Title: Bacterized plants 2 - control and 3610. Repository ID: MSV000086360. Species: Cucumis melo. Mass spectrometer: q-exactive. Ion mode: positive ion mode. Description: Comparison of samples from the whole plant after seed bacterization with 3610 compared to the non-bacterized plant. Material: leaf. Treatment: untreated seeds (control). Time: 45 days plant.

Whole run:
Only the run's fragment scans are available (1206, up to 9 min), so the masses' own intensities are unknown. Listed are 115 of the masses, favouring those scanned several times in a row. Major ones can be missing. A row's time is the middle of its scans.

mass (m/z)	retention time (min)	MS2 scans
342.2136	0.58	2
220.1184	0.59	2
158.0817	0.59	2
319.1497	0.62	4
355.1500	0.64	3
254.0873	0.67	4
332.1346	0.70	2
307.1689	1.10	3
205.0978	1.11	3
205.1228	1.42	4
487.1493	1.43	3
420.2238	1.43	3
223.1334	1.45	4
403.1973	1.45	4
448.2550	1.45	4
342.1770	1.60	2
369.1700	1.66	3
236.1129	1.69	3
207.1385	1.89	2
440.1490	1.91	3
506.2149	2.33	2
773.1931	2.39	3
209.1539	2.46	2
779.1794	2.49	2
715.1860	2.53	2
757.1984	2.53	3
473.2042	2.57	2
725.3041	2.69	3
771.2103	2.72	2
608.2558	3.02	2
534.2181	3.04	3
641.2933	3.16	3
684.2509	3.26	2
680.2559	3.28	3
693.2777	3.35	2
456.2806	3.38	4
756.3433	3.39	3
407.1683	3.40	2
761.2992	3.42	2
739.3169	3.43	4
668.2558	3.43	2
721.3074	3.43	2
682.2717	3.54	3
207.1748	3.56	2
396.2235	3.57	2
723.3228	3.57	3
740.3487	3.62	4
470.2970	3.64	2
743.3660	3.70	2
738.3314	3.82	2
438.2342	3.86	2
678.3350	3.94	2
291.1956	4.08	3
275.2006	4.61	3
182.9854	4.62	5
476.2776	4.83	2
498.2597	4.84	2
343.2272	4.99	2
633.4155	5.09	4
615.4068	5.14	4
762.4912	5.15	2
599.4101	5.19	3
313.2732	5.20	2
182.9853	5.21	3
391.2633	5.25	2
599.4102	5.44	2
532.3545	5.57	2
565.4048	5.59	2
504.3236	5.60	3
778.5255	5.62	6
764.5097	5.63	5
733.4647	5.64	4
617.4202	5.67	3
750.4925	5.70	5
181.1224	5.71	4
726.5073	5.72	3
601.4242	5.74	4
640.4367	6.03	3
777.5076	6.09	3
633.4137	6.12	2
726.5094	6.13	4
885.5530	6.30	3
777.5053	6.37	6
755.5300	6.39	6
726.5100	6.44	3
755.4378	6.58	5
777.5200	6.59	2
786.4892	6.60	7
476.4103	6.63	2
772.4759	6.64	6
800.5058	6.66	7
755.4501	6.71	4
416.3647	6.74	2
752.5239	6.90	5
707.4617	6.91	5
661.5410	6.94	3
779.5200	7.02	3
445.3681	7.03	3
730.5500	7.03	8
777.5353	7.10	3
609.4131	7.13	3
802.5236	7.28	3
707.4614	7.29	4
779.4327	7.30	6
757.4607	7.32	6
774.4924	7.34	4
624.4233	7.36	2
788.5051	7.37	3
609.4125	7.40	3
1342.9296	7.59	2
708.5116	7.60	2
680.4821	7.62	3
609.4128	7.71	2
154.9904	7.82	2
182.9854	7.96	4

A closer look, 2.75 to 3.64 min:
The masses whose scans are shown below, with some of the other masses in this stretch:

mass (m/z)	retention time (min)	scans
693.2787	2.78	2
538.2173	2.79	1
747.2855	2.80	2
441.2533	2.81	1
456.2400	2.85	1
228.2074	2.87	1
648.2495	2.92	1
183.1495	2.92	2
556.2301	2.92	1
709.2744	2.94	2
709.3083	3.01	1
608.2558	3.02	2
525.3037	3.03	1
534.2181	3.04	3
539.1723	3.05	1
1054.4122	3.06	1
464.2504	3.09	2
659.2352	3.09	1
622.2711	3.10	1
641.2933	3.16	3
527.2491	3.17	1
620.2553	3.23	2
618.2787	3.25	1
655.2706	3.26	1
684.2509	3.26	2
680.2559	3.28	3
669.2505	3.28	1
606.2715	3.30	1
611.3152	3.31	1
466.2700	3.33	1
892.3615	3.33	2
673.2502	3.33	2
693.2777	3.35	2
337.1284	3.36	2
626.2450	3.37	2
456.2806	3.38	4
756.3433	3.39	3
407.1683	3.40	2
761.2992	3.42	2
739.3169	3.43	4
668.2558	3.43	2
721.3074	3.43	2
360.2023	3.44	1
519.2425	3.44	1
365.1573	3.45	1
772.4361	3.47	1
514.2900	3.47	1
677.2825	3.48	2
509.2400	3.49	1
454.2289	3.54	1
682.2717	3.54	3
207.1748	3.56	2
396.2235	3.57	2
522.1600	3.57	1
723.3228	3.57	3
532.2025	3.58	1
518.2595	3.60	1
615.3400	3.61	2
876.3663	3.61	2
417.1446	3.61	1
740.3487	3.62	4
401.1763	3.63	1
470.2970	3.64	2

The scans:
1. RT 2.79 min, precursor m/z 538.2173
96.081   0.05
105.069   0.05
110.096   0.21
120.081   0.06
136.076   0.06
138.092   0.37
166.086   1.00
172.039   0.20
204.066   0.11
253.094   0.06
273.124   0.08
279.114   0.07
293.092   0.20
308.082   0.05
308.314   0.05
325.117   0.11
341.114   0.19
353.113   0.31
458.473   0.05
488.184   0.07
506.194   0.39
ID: Likely formula C28H31N3O8 ([M+H]+, ion C28H32N3O8+). Estimated probability 0.80.
Fragment ions:
  506.194 C27H28N3O7+ (loss of CH4O)
  488.184 C27H26N3O6+
  353.113 C19H17N2O5+
  341.114 C18H17N2O5+
  325.117 C18H17N2O4+
  293.092 C17H13N2O3+
  279.114 C17H15N2O2+
  273.124 C15H17N2O3+
  204.066 C11H10NO3+
  172.039 C10H6NO2+
  166.086 C9H12NO2+
  138.092 C8H12NO+
  136.076 C8H10NO+
  120.081 C8H10N+
  110.096 C7H12N+
  105.069 C8H9+
  96.081 C6H10N+

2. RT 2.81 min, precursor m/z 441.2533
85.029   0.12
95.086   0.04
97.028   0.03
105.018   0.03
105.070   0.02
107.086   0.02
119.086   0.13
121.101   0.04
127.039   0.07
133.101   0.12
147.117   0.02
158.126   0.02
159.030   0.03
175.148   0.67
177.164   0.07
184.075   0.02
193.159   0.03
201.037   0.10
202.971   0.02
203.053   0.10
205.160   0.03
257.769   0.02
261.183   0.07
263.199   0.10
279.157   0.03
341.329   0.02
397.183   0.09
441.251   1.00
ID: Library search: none. Candidate ion formulas, none certain: C21H37N4O4S+, score 0.10. Fragments with one fitting formula: 133.101 C10H13+, 121.101 C9H13+, 119.086 C9H11+, 95.086 C7H11+, 85.029 C4H5O2+.

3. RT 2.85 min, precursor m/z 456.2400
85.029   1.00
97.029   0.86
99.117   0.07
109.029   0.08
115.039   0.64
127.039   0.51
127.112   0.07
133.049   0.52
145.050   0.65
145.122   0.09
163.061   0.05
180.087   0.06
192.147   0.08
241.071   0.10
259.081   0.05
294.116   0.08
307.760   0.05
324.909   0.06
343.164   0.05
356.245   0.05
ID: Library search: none. Formula: undetermined. Fragments with one fitting formula: 127.112 C8H15O+, 127.039 C6H7O3+, 115.039 C5H7O3+, 109.029 C6H5O2+, 99.117 C7H15+, 97.029 C5H5O2+, 85.029 C4H5O2+.

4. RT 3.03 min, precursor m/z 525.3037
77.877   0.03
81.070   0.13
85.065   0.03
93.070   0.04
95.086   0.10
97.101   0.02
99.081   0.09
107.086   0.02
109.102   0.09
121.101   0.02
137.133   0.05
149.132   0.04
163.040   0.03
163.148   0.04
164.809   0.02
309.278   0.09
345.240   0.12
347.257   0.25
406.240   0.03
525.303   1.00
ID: Likely formula C26H46O9 ([M+Na]+, ion C26H46NaO9+). A better scan would help confirm this. Estimated probability 0.91.
Fragment ions:
  525.303 C26H46NaO9+ precursor
  345.240 C20H34NaO3+
  163.148 C12H19+
  163.040 C9H7O3+
  149.132 C11H17+
  137.133 C10H17+
  121.101 C9H13+
  109.102 C8H13+
  107.086 C8H11+
  99.081 C6H11O+
  97.101 C7H13+
  95.086 C7H11+
  93.070 C7H9+
  85.065 C5H9O+
  81.070 C6H9+

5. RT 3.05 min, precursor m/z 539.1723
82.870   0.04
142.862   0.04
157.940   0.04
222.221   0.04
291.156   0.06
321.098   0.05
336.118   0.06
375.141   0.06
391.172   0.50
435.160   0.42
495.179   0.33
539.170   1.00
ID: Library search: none. Candidate ion formulas, none certain: C18H32N2NaO15+, score 0.15.

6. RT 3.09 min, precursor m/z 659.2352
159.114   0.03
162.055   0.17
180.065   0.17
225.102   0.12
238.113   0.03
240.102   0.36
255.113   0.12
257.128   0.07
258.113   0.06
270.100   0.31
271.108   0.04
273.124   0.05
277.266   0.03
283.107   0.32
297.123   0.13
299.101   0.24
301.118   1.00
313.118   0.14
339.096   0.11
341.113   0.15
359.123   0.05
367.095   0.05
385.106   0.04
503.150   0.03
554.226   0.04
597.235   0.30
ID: Tentative composition C34H35N4O10+. Estimated probability 0.67.
Fragment ions:
  597.235 C33H33N4O7+ (loss of CH2O3)
  359.123 C18H19N2O6+
  341.113 C18H17N2O5+
  339.096 C15H17NO8+•
  313.118 C17H17N2O4+
  301.118 C16H17N2O4+
  299.101 C13H17NO7+•
  297.123 C17H17N2O3+
  283.107 C16H15N2O3+
  273.124 C15H17N2O3+
  271.108 C15H15N2O3+
  270.100 C15H14N2O3+•
  258.113 C15H16NO3+
  257.128 C15H17N2O2+
  255.113 C15H15N2O2+
  240.102 C15H14NO2+
  225.102 C14H13N2O+
  180.065 C9H10NO3+
  162.055 C9H8NO2+

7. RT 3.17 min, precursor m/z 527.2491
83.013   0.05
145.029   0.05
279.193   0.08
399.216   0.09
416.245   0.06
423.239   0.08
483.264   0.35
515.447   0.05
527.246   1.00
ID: Tentative composition C24H40NaO11+. A better scan would help confirm this.

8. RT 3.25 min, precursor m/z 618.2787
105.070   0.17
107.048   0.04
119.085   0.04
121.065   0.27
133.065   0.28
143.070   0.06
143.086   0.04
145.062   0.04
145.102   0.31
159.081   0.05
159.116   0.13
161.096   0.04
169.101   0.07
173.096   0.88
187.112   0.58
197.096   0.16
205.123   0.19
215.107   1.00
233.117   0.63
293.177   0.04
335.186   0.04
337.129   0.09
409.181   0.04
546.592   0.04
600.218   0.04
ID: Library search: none. Candidate ion formulas, none certain: C28H44NO14+, score 0.15. Fragments with one fitting formula: 169.101 C13H13+, 159.116 C12H15+, 145.102 C11H13+, 105.070 C8H9+.

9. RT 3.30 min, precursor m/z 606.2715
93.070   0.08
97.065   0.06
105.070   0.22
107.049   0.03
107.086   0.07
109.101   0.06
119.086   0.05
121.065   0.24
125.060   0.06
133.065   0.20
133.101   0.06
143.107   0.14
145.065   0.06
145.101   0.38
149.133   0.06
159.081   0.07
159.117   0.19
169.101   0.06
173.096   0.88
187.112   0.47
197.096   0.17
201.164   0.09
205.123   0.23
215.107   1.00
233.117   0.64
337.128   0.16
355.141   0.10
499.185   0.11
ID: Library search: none. Candidate ion formulas, none certain: C34H40NO9+, score 0.17. Fragments with one fitting formula: 169.101 C13H13+, 159.117 C12H15+, 149.133 C11H17+, 145.101 C11H13+, 133.101 C10H13+, 125.060 C7H9O2+, 119.086 C9H11+, 109.101 C8H13+, 107.086 C8H11+, 105.070 C8H9+, 97.065 C6H9O+, 93.070 C7H9+.

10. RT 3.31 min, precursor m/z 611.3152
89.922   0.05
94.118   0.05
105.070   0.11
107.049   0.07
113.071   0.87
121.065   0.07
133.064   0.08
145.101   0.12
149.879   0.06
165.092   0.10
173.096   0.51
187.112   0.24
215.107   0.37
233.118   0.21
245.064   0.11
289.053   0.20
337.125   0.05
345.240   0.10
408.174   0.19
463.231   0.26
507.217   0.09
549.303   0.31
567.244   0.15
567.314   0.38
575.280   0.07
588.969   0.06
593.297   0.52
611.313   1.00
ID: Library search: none. Formula: undetermined. Fragments with one fitting formula: 165.092 C10H13O2+, 145.101 C11H13+, 121.065 C8H9O+, 113.071 C5H9N2O+, 105.070 C8H9+.

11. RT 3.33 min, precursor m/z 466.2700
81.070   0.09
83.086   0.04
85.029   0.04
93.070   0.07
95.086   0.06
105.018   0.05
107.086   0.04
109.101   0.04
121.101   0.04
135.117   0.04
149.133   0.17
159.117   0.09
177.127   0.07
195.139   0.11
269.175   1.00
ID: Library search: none. Formula: undetermined. Fragments with one fitting formula: 159.117 C12H15+, 149.133 C11H17+, 95.086 C7H11+, 93.070 C7H9+, 81.070 C6H9+.

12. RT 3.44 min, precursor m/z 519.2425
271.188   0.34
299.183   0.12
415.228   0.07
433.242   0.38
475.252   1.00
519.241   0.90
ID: Likely formula C22H40O12 ([M+Na]+, ion C22H40NaO12+). Estimated probability 0.97.
Fragment ions:
  519.241 C22H40NaO12+ precursor
  475.252 C21H40NaO10+ (loss of CO2)
  433.242 C19H38NaO9+ (loss of C3H2O3)
  299.183 C14H28NaO5+
  271.188 C13H28NaO4+

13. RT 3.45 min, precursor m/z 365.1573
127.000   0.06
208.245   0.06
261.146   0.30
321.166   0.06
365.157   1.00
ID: Likely formula C17H26O7 ([M+Na]+, ion C17H26NaO7+). Estimated probability 0.99.
Fragment ions:
  365.157 C17H26NaO7+ precursor
  261.146 C14H22NaO3+
  127.000 C3H4NaO4+

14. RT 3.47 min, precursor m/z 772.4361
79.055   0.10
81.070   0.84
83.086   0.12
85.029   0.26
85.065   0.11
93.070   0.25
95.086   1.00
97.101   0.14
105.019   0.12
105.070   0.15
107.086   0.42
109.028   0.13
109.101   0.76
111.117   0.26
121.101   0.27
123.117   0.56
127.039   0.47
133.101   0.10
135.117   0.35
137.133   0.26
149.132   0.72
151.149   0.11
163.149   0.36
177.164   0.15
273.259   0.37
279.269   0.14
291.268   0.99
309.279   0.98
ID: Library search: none. Formula: undetermined. Fragments with one fitting formula: 163.149 C12H19+, 151.149 C11H19+, 149.132 C11H17+, 137.133 C10H17+, 135.117 C10H15+, 133.101 C10H13+, 127.039 C6H7O3+, 123.117 C9H15+, 121.101 C9H13+, 111.117 C8H15+, 109.101 C8H13+, 107.086 C8H11+, 105.070 C8H9+, 105.019 C3H5O4+, 97.101 C7H13+, 95.086 C7H11+, 93.070 C7H9+, 85.029 C4H5O2+, 83.086 C6H11+, 81.070 C6H9+, 79.055 C6H7+.

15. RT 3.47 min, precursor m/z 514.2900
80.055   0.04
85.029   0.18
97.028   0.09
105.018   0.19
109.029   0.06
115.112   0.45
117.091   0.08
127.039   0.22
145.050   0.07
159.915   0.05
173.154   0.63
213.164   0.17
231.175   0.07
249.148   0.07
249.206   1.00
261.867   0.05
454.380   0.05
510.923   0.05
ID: Likely formula C22H40O12 ([M+NH4]+, ion C22H44NO12+). Estimated probability 0.95.
Fragment ions:
  249.206 C13H29O4+
  249.148 C15H21O3+
  231.175 C16H23O+
  213.164 C16H21+
  173.154 C10H21O2+
  145.050 C6H9O4+
  127.039 C6H7O3+
  117.091 C6H13O2+
  115.112 C7H15O+
  109.029 C6H5O2+
  105.018 C3H5O4+
  97.028 C5H5O2+
  85.029 C4H5O2+

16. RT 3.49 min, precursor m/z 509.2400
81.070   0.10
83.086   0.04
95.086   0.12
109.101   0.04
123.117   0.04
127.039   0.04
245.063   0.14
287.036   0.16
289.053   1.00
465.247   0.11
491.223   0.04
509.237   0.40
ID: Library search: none. Formula: undetermined. Fragments with one fitting formula: 95.086 C7H11+, 81.070 C6H9+.

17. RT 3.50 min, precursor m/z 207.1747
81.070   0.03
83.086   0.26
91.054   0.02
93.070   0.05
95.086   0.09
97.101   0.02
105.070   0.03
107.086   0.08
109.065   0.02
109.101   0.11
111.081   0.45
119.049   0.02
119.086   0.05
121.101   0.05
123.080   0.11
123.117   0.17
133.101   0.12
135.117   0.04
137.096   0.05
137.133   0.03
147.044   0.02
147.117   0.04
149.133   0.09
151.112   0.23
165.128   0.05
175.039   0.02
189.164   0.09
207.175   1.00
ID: Ion formula C14H23O+; adduct and structure open. Estimated probability 1.00.
Fragment ions:
  207.175 C14H23O+ precursor
  189.164 C14H21+ (loss of H2O)
  165.128 C11H17O+ (loss of C3H6)
  151.112 C10H15O+ (loss of C4H8)
  149.133 C11H17+ (loss of C3H6O)
  147.117 C11H15+ (loss of C3H8O)
  137.133 C10H17+ (loss of C4H6O)
  137.096 C9H13O+ (loss of C5H10)
  135.117 C10H15+ (loss of C4H8O)
  133.101 C10H13+ (loss of C4H10O)
  123.117 C9H15+ (loss of C5H8O)
  123.080 C8H11O+ (loss of C6H12)
  121.101 C9H13+ (loss of C5H10O)
  119.086 C9H11+ (loss of C5H12O)
  111.081 C7H11O+ (loss of C7H12)
  109.101 C8H13+ (loss of C6H10O)
  109.065 C7H9O+ (loss of C7H14)
  107.086 C8H11+
  105.070 C8H9+
  97.101 C7H13+
  95.086 C7H11+
  93.070 C7H9+
  91.054 C7H7+
  83.086 C6H11+
  81.070 C6H9+
Candidates for C14H22O [M+H]+, with the chance of each:
  CC(=O)C(C)=CC1C(C)=CCCC1(C)C (8%)
  alpha-Irone, CC(=O)C=CC1C(C)=CCC(C)C1(C)C (5%)
  not listed (87%)

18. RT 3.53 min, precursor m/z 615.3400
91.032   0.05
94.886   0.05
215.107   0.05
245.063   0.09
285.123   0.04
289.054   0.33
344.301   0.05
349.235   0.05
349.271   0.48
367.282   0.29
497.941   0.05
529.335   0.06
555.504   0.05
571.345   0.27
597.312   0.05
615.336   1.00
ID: Likely formula C29H52O12 ([M+Na]+, ion C29H52NaO12+). Estimated probability 0.88.
Fragment ions:
  615.336 C29H52NaO12+ precursor
  571.345 C28H52NaO10+ (loss of CO2)
  529.335 C26H50NaO9+ (loss of C3H2O3)
  367.282 C20H40NaO4+
  349.271 C20H38NaO3+
  349.235 C19H34NaO4+
  245.063 C8H14NaO7+
  215.107 C14H15O2+

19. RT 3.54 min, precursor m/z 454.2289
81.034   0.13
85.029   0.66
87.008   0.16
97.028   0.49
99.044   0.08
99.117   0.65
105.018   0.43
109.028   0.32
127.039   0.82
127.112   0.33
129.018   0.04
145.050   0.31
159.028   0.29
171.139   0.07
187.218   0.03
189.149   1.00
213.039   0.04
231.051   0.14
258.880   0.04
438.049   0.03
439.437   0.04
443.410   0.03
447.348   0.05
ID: Likely formula C19H32O11 ([M+NH4]+, ion C19H36NO11+). Estimated probability 0.99.
Fragment ions:
  231.051 C9H11O7+
  213.039 C9H9O6+
  189.149 C10H21O3+
  171.139 C10H19O2+
  159.028 C6H7O5+
  145.050 C6H9O4+
  129.018 C5H5O4+
  127.112 C8H15O+
  127.039 C6H7O3+
  109.028 C6H5O2+
  105.018 C3H5O4+
  99.117 C7H15+
  99.044 C5H7O2+
  97.028 C5H5O2+
  87.008 C3H3O3+
  85.029 C4H5O2+
  81.034 C5H5O+

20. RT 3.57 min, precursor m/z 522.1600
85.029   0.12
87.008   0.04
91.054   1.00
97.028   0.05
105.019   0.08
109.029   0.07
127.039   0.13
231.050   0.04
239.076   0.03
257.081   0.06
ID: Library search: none. Formula: undetermined. Fragments with one fitting formula: 109.029 C6H5O2+, 105.019 C3H5O4+, 97.028 C5H5O2+, 91.054 C7H7+, 85.029 C4H5O2+. Often a marker: 91.054 (benzyl or tropylium); isomers are possible.

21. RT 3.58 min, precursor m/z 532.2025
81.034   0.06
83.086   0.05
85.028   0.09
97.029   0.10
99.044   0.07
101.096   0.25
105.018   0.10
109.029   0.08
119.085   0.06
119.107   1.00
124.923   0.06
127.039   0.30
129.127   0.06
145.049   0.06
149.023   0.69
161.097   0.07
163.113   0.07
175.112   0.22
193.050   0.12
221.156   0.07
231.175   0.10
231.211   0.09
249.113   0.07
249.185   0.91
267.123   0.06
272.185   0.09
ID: Likely formula C23H30O13 ([M+NH4]+, ion C23H34NO13+). Estimated probability 0.85.
Fragment ions:
  272.185 C14H26NO4+
  267.123 C14H19O5+
  249.185 C16H25O2+
  249.113 C14H17O4+
  231.211 C17H27+
  231.175 C16H23O+
  193.050 C10H9O4+
  175.112 C12H15O+
  161.097 C11H13O+
  149.023 C8H5O3+
  145.049 C6H9O4+
  129.127 C8H17O+
  127.039 C6H7O3+
  119.107 C6H15O2+
  119.085 C9H11+
  109.029 C6H5O2+
  105.018 C3H5O4+
  101.096 C6H13O+
  99.044 C5H7O2+
  97.029 C5H5O2+
  85.028 C4H5O2+
  83.086 C6H11+
  81.034 C5H5O+

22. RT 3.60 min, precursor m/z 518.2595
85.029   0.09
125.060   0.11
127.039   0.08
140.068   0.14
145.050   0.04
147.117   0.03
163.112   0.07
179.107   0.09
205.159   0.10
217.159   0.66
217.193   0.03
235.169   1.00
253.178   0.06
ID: Likely formula C24H36O11 ([M+NH4]+, ion C24H40NO11+). Estimated probability 0.98.
Fragment ions:
  235.169 C15H23O2+
  217.159 C15H21O+
  205.159 C14H21O+
  179.107 C11H15O2+
  163.112 C11H15O+
  127.039 C6H7O3+
  125.060 C7H9O2+
  85.029 C4H5O2+

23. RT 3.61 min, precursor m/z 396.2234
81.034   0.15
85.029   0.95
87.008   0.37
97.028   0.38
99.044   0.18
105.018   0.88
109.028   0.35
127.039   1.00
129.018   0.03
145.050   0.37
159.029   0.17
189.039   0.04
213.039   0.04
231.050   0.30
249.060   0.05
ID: Likely formula C17H30O9 ([M+NH4]+, ion C17H34NO9+). Estimated probability 1.00. Class: Fatty Acyls.
Fragment ions:
  159.029 C6H7O5+
  145.050 C6H9O4+
  127.039 C6H7O3+
  109.028 C6H5O2+
  105.018 C3H5O4+
  99.044 C5H7O2+
  97.028 C5H5O2+
  87.008 C3H3O3+
  85.029 C4H5O2+
  81.034 C5H5O+
Candidates for C17H30O9 [M+NH4]+, with the chance of each:
  CCCCCCCCOC1OC(COC(=O)CC(=O)O)C(O)C(O)C1O (in silico) (17%)
  not listed (83%)

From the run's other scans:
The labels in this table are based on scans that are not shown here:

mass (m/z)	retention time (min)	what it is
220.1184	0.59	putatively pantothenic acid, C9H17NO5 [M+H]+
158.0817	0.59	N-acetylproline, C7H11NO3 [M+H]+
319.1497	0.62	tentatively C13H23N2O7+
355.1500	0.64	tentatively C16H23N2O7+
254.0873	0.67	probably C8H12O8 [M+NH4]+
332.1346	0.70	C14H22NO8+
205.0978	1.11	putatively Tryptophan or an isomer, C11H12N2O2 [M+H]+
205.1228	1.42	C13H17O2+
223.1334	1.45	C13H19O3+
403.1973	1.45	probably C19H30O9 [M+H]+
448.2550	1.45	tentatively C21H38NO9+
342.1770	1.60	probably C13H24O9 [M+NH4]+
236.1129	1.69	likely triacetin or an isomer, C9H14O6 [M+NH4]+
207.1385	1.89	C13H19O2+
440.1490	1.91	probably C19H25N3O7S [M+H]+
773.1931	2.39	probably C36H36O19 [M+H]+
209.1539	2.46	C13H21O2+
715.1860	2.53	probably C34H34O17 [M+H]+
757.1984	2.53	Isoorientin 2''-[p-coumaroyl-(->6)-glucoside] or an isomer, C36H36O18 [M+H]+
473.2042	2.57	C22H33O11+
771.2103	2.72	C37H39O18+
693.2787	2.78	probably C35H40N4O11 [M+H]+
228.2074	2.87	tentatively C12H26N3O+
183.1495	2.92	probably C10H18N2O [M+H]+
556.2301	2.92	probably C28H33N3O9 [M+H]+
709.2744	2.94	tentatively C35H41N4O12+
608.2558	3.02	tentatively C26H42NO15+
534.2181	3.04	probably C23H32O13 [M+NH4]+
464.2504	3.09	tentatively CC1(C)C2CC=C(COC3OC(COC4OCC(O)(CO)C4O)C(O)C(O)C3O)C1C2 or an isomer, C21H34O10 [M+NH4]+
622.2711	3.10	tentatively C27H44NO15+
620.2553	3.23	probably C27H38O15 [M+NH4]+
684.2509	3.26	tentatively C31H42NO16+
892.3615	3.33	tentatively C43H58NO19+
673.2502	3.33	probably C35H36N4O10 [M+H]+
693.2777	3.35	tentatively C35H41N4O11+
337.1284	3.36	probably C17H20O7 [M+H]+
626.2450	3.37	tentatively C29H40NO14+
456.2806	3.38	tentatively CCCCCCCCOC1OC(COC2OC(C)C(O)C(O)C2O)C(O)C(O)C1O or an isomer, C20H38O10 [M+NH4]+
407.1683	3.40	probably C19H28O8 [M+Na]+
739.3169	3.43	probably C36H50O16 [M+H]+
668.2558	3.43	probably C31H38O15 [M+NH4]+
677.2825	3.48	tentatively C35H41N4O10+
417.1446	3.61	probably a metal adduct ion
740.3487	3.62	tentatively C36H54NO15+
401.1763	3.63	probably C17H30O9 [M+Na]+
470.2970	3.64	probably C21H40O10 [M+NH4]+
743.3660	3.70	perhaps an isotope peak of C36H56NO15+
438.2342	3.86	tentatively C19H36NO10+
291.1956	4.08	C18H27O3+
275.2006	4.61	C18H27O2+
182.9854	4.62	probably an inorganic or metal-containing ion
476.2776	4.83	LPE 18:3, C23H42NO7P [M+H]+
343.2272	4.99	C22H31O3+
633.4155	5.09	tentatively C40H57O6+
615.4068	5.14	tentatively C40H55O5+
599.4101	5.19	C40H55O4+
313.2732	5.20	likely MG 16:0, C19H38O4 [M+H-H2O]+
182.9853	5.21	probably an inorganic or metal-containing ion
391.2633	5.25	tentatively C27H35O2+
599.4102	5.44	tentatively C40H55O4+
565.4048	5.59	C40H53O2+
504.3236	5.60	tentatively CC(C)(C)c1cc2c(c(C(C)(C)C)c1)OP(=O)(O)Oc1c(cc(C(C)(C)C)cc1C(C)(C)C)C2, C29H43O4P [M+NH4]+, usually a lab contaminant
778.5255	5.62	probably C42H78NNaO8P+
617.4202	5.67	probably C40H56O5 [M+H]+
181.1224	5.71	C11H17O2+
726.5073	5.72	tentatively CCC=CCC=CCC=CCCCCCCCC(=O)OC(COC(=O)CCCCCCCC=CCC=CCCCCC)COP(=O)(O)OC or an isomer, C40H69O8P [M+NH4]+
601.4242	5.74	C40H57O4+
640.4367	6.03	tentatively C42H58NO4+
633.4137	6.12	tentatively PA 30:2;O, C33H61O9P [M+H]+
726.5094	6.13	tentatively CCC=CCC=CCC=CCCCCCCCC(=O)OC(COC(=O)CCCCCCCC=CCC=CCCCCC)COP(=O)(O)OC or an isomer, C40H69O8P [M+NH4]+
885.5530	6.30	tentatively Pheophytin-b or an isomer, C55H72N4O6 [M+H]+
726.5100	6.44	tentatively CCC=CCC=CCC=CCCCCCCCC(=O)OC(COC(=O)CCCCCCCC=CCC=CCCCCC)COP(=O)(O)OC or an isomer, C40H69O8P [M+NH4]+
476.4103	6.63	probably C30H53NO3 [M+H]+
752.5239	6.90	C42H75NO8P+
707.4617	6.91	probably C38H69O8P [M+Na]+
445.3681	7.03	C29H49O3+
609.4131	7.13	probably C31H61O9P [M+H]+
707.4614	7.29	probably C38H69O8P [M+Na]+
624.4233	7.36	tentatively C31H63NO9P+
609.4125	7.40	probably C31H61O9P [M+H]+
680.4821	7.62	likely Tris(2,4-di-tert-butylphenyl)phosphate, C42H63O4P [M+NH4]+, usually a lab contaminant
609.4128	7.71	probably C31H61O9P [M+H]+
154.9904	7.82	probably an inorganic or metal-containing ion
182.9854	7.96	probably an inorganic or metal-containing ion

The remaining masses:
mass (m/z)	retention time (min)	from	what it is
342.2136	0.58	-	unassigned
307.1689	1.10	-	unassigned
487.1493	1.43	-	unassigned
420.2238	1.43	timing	probably [M+NH4]+ of the molecule that gives 403.1973 (C19H30O9)
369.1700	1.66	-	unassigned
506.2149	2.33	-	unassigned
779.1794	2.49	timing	probably [M+Na]+ of the molecule that gives 757.1984 (C36H36O18)
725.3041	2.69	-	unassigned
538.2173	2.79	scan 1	probably C28H31N3O8 [M+H]+
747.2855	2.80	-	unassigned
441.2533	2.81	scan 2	unassigned
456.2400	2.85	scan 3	unassigned
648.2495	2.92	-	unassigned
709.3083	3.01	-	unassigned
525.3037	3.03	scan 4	probably C26H46O9 [M+Na]+
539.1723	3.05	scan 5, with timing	probably [M+Na]+ of the molecule that gives 534.2181 (C23H32O13)
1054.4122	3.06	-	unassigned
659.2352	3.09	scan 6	tentatively C34H35N4O10+
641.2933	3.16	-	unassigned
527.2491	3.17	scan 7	tentatively C24H40NaO11+
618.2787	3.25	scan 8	unassigned
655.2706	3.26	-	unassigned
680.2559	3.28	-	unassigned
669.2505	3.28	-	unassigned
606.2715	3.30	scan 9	unassigned
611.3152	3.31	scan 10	unassigned
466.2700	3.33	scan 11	unassigned
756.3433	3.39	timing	probably [M+NH4]+ of the molecule that gives 739.3169 (C36H50O16)
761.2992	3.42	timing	probably [M+Na]+ of the molecule that gives 739.3169 (C36H50O16)
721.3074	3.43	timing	probably [M+H-H2O]+ of the molecule that gives 739.3169 (C36H50O16)
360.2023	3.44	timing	probably [M+NH4]+ of the molecule that gives 365.1573 (C17H26O7)
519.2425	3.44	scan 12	probably C22H40O12 [M+Na]+
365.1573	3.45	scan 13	probably C17H26O7 [M+Na]+
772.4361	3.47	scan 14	unassigned
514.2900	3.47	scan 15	probably C22H40O12 [M+NH4]+
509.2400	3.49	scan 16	unassigned
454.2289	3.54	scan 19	probably C19H32O11 [M+NH4]+
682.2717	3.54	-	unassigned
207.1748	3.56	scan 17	C14H23O+
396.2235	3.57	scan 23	probably C17H30O9 [M+NH4]+
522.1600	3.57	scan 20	unassigned
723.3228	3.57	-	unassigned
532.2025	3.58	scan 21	probably C23H30O13 [M+NH4]+
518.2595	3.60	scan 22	probably C24H36O11 [M+NH4]+
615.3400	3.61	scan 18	probably C29H52O12 [M+Na]+
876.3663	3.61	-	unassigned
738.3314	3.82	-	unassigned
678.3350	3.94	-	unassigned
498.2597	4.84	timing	probably [M+Na]+ of the molecule that gives 476.2776 (LPE 18:3)
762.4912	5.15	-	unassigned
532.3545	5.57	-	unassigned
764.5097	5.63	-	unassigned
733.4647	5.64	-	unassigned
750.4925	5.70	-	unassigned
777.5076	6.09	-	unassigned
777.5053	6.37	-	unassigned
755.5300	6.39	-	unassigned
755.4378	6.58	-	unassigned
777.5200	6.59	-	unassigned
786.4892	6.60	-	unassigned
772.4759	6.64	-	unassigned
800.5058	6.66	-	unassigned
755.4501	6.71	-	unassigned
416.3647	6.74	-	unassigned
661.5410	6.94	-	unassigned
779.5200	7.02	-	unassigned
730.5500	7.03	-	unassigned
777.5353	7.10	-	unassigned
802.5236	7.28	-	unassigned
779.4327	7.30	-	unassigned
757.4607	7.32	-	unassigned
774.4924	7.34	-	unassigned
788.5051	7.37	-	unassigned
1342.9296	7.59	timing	probably [2M+NH4]+ of the molecule that gives 680.4821 (likely Tris(2,4-di-tert-butylphenyl)phosphate), usually a lab contaminant
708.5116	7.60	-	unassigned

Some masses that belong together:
- At 1.45 min, 2 masses probably come from one molecule, C19H30O9: 403.1973 [M+H]+ and 420.2238 [M+NH4]+.
- At 2.53 min, 2 masses probably come from one molecule, Isoorientin 2''-[p-coumaroyl-(->6)-glucoside] or an isomer (C36H36O18): 757.1984 [M+H]+ and 779.1794 [M+Na]+.
- At 3.04 min, 2 masses probably come from one molecule, C23H32O13: 534.2181 [M+NH4]+ and 539.1723 [M+Na]+.
- At 3.43 min, 4 masses probably come from one molecule, C36H50O16: 739.3169 [M+H]+, 761.2992 [M+Na]+, 756.3433 [M+NH4]+ and 721.3074 [M+H-H2O]+.
- At 3.45 min, 2 masses probably come from one molecule, C17H26O7: 365.1573 [M+Na]+ and 360.2023 [M+NH4]+.
- At 4.83 min, 2 masses probably come from one molecule, LPE 18:3 (C23H42NO7P): 476.2776 [M+H]+ and 498.2597 [M+Na]+.
- At 7.62 min, 2 masses probably come from one molecule, likely Tris(2,4-di-tert-butylphenyl)phosphate (C42H63O4P), usually a lab contaminant: 680.4821 [M+NH4]+ and 1342.9296 [2M+NH4]+.